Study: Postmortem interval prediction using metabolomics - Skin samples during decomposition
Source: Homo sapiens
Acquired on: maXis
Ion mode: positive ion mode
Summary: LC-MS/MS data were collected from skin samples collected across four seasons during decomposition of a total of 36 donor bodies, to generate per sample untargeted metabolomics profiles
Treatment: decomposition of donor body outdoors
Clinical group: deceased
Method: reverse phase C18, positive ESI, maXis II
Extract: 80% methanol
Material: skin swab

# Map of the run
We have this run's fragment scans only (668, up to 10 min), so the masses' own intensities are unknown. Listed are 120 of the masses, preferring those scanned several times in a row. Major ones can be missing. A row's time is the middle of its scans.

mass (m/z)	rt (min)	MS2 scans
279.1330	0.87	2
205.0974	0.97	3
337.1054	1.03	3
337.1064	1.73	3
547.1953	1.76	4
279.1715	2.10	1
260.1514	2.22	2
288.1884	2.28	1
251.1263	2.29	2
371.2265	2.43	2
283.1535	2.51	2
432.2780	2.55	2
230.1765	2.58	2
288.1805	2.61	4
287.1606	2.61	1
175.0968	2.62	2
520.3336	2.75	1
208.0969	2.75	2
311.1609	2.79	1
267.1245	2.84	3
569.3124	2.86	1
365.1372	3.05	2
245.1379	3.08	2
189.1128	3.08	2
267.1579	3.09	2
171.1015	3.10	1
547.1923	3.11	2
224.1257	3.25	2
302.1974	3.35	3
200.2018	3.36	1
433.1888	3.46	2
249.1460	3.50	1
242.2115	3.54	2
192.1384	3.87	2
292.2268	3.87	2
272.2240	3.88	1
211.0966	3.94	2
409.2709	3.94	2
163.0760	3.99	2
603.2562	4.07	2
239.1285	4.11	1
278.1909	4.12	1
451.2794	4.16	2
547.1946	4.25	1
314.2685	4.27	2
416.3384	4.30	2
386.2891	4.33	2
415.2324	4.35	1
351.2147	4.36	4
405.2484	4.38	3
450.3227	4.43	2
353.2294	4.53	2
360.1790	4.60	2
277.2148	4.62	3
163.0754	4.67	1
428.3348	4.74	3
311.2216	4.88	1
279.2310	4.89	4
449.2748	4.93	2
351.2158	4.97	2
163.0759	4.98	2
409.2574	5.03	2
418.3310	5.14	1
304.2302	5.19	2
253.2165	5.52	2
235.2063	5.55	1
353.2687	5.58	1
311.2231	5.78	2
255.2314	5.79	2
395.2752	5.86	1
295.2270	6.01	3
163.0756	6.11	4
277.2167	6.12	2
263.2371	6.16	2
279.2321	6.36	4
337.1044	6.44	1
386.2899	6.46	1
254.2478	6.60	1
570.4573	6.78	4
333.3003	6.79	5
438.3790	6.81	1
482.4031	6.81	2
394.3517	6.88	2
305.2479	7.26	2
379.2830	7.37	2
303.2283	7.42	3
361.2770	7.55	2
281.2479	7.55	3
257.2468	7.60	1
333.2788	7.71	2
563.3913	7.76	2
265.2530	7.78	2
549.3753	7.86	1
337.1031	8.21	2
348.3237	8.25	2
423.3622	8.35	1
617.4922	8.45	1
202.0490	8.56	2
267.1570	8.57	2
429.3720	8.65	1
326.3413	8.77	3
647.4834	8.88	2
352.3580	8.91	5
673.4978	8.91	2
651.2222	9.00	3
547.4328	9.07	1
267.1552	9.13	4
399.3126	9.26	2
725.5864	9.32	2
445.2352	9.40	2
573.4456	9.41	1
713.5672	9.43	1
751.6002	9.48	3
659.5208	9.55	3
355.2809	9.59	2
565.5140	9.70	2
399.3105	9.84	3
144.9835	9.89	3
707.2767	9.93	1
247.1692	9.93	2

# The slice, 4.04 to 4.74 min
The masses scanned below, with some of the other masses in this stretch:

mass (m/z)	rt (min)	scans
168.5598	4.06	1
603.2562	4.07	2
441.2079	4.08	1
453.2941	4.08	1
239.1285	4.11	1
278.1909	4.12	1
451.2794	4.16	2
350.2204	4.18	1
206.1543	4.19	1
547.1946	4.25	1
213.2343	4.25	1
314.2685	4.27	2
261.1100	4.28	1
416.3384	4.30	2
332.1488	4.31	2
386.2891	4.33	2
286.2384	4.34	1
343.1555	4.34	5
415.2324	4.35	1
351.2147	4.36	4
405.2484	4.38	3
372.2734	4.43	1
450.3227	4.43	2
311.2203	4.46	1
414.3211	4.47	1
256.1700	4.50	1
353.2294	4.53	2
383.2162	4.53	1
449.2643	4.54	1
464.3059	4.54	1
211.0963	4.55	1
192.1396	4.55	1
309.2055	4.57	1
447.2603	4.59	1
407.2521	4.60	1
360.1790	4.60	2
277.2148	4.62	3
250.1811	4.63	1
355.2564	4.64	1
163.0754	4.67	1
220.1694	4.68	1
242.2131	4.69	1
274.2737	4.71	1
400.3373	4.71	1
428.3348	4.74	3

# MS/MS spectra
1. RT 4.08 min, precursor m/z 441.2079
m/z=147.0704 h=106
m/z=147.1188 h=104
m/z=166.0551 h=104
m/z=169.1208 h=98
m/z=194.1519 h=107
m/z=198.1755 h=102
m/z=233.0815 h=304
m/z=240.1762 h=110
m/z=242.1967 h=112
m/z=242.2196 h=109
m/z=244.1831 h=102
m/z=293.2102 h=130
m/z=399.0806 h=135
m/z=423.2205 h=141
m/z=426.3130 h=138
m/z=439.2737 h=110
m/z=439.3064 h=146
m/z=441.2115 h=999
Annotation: Ion formula probably C20H34NaO9+. Another ion of the same compound would help confirm this.

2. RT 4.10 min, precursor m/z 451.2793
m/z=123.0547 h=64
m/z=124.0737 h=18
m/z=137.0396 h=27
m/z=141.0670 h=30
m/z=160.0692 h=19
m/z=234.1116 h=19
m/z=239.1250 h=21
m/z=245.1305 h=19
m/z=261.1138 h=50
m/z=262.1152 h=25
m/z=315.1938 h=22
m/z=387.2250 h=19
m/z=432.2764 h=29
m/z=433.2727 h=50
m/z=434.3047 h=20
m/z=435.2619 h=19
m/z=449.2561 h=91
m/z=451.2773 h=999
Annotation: Mass differences fit H2O to 433.2727.

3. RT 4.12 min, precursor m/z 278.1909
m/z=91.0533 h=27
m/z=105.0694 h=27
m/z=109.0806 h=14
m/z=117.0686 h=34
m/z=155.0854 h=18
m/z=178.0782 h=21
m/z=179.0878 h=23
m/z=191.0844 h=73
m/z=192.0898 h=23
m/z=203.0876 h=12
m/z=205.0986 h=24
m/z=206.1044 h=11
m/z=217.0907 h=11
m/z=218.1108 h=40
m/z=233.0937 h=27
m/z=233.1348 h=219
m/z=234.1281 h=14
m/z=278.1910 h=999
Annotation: The ion is C20H24N+. A better scan would help confirm this.
Fragment ions: m/z 91.0533 C7H7+; m/z 105.0694 C8H9+; m/z 117.0686 C9H9+; m/z 155.0854 C12H11+; m/z 191.0844 C15H11+; m/z 233.1348 C18H17+; m/z 234.1281 C17H16N+; m/z 278.1910 C20H24N+ precursor

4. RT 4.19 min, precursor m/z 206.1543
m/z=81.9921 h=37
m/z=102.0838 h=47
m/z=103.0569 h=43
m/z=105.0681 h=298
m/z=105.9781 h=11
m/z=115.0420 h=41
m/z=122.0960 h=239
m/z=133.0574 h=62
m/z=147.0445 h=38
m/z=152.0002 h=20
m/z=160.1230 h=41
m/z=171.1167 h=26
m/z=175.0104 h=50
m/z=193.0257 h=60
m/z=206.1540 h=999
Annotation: Tentatively N-(2-phenylethyl)pentanamide, CCCCC(=O)NCCc1ccccc1 (C13H19NO, [M+H]+).

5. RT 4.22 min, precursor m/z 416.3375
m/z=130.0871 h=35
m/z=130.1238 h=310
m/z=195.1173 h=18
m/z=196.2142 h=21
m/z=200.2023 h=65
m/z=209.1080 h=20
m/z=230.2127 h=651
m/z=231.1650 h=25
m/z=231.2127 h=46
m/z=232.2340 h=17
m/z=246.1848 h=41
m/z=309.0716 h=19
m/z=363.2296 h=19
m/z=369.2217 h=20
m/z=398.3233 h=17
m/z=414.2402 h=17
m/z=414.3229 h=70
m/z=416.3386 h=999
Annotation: Ion formula probably C23H46NO5+. A better scan would help confirm this.
Fragment ions: m/z 130.0871 C6H12NO2+; m/z 130.1238 C7H16NO+; m/z 200.2023 C12H26NO+; m/z 230.2127 C13H28NO2+; m/z 416.3386 C23H46NO5+ precursor

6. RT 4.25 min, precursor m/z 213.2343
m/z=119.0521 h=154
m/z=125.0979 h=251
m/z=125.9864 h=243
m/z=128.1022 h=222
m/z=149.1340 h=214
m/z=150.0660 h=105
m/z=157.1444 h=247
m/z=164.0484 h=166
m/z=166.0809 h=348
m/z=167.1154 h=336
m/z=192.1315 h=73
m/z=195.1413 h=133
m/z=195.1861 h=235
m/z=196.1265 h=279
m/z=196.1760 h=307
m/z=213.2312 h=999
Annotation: Unassigned.

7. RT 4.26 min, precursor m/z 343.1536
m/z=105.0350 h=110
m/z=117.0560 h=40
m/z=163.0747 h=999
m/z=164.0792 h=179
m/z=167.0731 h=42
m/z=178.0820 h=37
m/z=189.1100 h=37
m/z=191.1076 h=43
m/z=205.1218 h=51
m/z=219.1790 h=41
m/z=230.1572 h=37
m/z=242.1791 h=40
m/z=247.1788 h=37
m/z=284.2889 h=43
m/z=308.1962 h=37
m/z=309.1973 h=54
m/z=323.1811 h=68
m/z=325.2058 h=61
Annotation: [M+H]+ of C20H22O5, probably Di(propylene glycol) dibenzoate, CC(COCC(C)OC(=O)c1ccccc1)OC(=O)c1ccccc1.
Fragment ions: m/z 105.0350 C7H5O+ benzoyl; m/z 117.0560 C5H9O3+; m/z 163.0747 C10H11O2+ (*CC(C)OC(=O)c1ccccc1); m/z 191.1076 C12H15O2+; m/z 205.1218 C13H17O2+
Possible structures for C20H22O5 [M+H]+ (probability): Di(propylene glycol) dibenzoate, CC(COCC(C)OC(=O)c1ccccc1)OC(=O)c1ccccc1: 83%; 2-(2-benzoyloxypropoxy)propyl benzoate, CC(COC(=O)c1ccccc1)OCC(C)OC(=O)c1ccccc1: 5%; none of these: 12%

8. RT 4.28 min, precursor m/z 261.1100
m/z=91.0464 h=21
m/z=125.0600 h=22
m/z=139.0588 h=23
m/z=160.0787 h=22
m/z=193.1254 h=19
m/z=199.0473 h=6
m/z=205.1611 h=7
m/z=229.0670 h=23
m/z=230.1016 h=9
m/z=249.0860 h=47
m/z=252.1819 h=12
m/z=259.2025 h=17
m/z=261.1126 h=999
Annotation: Ion formula probably C13H18NaO4+. A better scan would help confirm this.

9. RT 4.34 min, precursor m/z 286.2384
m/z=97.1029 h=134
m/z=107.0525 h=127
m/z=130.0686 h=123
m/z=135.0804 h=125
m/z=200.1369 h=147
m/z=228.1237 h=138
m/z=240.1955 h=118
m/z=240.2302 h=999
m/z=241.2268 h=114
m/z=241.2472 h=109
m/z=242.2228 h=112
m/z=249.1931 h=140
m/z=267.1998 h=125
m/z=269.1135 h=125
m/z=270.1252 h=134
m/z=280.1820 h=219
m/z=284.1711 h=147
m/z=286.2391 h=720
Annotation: Ion formula probably C16H32NO3+.

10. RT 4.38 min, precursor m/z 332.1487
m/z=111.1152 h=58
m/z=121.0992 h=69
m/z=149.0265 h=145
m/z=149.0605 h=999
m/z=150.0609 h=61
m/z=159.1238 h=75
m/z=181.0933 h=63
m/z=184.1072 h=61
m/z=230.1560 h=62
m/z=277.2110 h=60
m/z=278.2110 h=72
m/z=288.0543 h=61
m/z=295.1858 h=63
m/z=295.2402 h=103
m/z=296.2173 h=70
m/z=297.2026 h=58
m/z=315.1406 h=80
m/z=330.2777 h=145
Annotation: The ion is C18H22NO5+. A better scan would help confirm this.
Fragment ions: m/z 111.1152 C8H15+; m/z 149.0605 C9H9O2+; m/z 230.1560 C15H20NO+

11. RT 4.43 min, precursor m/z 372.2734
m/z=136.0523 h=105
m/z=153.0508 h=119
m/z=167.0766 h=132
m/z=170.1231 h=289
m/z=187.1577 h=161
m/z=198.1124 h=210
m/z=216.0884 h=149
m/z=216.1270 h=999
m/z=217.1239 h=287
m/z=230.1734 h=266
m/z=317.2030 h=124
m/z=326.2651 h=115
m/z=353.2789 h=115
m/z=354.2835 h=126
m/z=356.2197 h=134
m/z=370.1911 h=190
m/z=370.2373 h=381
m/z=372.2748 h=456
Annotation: Unknown.

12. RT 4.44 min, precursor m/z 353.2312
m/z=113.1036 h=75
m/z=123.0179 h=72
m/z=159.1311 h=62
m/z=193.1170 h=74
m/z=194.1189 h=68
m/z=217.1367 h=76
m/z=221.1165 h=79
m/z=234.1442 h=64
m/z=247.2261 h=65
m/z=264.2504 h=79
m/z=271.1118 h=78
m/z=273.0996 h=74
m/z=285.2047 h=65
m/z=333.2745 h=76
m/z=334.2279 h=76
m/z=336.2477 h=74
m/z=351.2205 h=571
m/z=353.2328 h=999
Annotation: Ion formula probably C20H33O5+. A better scan would help confirm this.

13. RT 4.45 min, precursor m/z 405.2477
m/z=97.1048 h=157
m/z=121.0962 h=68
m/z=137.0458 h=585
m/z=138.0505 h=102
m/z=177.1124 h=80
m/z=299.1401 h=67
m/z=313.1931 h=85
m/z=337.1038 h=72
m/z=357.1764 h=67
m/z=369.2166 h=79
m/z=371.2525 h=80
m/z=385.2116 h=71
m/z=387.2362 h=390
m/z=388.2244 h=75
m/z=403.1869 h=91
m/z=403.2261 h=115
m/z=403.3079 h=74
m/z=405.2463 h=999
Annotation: Mass differences fit NH3 to 388.2244, H2O to 387.2362. Tentative formulas, best first: C21H33N4O4+ 0.45.

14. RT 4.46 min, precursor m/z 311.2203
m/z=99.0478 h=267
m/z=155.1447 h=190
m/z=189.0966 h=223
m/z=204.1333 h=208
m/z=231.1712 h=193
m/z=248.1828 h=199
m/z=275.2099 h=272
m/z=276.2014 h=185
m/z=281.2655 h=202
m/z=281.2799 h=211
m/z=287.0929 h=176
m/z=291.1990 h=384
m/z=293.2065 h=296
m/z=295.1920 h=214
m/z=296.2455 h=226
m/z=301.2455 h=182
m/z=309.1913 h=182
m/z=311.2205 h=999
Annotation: Ion formula probably C18H31O4+. A better scan would help confirm this. Some main peaks are unassigned, so the spectrum may be mixed.

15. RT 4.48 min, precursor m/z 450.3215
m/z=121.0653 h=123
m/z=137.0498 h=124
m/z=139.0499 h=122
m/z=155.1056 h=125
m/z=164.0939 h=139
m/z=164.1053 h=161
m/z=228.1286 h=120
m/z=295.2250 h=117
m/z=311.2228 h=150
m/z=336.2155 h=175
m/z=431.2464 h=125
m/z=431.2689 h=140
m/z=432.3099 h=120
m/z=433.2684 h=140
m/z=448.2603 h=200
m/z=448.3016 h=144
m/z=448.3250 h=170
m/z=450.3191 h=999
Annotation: Ion formula probably C26H44NO5+. A better scan would help confirm this.

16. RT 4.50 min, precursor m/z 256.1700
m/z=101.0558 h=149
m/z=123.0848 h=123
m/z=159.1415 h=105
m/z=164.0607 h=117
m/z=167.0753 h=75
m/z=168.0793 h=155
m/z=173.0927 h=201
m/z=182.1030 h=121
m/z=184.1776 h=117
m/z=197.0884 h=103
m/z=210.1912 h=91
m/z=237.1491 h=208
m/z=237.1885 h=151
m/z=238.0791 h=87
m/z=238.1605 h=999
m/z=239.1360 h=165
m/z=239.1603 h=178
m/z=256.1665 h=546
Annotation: Mass differences fit H2O to 238.1605. Tentative formulas, best first: C17H22NO+ 0.69. The first would be C17H21NO as [M+H]+. Under C17H22NO+: fragments: 238.1605 C17H20N+, 168.0793 C12H10N+.

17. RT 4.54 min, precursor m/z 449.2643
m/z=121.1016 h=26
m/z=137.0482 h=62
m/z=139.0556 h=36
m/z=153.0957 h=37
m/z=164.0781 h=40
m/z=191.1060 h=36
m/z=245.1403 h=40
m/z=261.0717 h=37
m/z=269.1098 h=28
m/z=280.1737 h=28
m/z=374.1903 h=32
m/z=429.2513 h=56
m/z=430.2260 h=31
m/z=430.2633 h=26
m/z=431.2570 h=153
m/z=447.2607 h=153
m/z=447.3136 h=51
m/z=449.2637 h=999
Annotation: Ion formula probably C22H42O7P+. This spectrum alone may not be enough to confirm it.

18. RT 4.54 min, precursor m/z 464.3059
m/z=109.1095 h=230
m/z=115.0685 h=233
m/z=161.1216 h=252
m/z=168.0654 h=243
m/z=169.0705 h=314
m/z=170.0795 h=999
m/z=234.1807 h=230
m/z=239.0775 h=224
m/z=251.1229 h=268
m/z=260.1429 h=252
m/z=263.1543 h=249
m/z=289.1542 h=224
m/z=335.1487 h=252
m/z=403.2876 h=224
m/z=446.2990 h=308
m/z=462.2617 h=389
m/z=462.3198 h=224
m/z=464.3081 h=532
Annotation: Mass differences fit H2O to 446.2990.

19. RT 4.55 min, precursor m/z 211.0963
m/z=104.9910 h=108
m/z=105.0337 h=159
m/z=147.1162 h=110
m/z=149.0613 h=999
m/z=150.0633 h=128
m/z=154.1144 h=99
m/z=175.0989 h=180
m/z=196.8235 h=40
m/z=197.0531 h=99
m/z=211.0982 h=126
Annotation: [M+H]+ of C11H14O4, probably 2-(2-Hydroxyethoxy)ethyl benzoate, O=C(OCCOCCO)c1ccccc1. A better scan would help confirm this.
Fragment ions: m/z 105.0337 C7H5O+ benzoyl; m/z 149.0613 C9H9O2+ (*CCOC(=O)c1ccccc1); m/z 211.0982 C11H15O4+ precursor
Possible structures for C11H14O4 [M+H]+ (probability): 2-(2-Hydroxyethoxy)ethyl benzoate, O=C(OCCOCCO)c1ccccc1: 76%; none of these: 24%

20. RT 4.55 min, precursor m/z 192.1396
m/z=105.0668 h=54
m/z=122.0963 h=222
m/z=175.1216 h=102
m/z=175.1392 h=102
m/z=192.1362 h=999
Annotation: Ion formula probably C12H18NO+. A better scan would help confirm this.

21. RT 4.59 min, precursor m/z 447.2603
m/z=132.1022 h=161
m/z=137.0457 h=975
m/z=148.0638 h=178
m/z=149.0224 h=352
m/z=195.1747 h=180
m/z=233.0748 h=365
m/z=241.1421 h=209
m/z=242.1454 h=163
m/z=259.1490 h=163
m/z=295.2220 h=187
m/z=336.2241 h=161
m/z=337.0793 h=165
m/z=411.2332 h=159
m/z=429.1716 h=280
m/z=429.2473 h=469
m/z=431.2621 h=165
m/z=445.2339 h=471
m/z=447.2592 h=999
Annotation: The ion is C22H39O9+. A better scan would help confirm this.

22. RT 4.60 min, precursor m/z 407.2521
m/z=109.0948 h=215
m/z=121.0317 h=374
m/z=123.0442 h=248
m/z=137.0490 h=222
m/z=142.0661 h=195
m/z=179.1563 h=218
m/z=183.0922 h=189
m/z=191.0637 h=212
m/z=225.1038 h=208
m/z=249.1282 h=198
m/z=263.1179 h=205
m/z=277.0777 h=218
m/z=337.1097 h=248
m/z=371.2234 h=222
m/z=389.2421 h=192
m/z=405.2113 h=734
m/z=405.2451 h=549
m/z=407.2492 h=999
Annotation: Mass differences fit H2O to 389.2421.

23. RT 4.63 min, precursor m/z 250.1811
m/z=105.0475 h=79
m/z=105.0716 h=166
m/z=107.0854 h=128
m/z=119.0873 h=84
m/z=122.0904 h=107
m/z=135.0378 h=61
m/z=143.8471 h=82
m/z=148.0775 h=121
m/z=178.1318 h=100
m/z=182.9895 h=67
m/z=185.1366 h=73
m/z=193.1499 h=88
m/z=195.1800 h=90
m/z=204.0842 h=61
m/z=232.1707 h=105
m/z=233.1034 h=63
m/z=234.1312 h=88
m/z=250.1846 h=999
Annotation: Mass differences fit H2O to 232.1707. Tentative formulas, best first: C15H24NO2+ 0.48; C12H28NO2S+ 0.30.

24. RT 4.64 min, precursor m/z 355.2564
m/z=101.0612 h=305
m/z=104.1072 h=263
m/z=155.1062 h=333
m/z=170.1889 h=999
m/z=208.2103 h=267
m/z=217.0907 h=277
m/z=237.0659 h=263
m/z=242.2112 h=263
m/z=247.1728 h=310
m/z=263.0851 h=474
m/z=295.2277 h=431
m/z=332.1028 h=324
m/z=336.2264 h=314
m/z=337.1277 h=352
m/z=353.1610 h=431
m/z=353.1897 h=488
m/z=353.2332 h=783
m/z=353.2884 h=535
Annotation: Fragments with one fitting formula: 170.1889 C11H24N+, 104.1072 C5H14NO+, 101.0612 C5H9O2+.

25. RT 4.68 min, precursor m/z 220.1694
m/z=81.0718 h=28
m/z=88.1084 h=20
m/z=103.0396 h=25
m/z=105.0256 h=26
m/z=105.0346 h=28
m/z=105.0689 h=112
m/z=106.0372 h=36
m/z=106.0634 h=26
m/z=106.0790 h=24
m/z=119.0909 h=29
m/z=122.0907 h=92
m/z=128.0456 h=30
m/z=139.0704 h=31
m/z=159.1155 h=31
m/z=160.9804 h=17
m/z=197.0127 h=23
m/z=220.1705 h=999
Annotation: Ion formula probably C14H22NO+.

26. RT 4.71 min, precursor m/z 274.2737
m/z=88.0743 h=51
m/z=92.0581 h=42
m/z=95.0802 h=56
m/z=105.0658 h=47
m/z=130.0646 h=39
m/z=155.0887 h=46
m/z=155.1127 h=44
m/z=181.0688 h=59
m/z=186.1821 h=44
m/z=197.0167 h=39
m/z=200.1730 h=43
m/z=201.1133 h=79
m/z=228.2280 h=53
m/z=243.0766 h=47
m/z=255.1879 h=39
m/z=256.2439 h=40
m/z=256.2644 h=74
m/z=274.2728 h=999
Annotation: Ion formula probably C16H36NO2+.

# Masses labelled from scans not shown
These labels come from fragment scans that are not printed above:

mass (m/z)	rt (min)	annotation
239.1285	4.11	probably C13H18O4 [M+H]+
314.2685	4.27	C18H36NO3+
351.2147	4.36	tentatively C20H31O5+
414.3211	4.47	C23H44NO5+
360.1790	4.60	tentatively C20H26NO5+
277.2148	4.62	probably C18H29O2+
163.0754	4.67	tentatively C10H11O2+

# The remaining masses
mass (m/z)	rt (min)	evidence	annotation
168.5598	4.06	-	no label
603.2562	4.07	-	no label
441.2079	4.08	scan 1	tentatively C20H34NaO9+
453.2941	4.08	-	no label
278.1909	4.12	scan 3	probably C20H24N+
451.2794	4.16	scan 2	no label
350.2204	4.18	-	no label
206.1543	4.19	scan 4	tentatively N-(2-phenylethyl)pentanamide, C13H19NO [M+H]+
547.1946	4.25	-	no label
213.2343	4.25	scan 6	no label
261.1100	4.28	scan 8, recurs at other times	tentatively C13H18NaO4+ (perhaps background, or a peak's tail)
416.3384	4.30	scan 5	tentatively C23H46NO5+
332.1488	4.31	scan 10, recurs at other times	probably C18H22NO5+ (perhaps background, or a peak's tail)
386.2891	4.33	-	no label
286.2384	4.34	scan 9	tentatively C16H32NO3+
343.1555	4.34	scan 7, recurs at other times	likely Di(propylene glycol) dibenzoate, C20H22O5 [M+H]+, usually a lab contaminant (perhaps background, or a peak's tail)
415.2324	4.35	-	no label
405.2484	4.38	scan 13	no label
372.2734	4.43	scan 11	no label
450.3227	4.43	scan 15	tentatively C26H44NO5+
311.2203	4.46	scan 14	tentatively C18H31O4+ (the spectrum may be mixed)
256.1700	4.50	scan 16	no label
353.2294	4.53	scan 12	tentatively C20H33O5+
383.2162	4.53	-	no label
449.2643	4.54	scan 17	tentatively C22H42O7P+
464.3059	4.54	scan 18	no label
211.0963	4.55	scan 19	likely 2-(2-Hydroxyethoxy)ethyl benzoate, C11H14O4 [M+H]+, usually a lab contaminant
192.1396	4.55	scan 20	tentatively C12H18NO+
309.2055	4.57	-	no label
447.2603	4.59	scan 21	probably C22H39O9+
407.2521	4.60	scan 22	no label
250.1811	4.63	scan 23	no label
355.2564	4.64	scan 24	no label
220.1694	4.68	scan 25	tentatively C14H22NO+
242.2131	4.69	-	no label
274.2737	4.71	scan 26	tentatively C16H36NO2+
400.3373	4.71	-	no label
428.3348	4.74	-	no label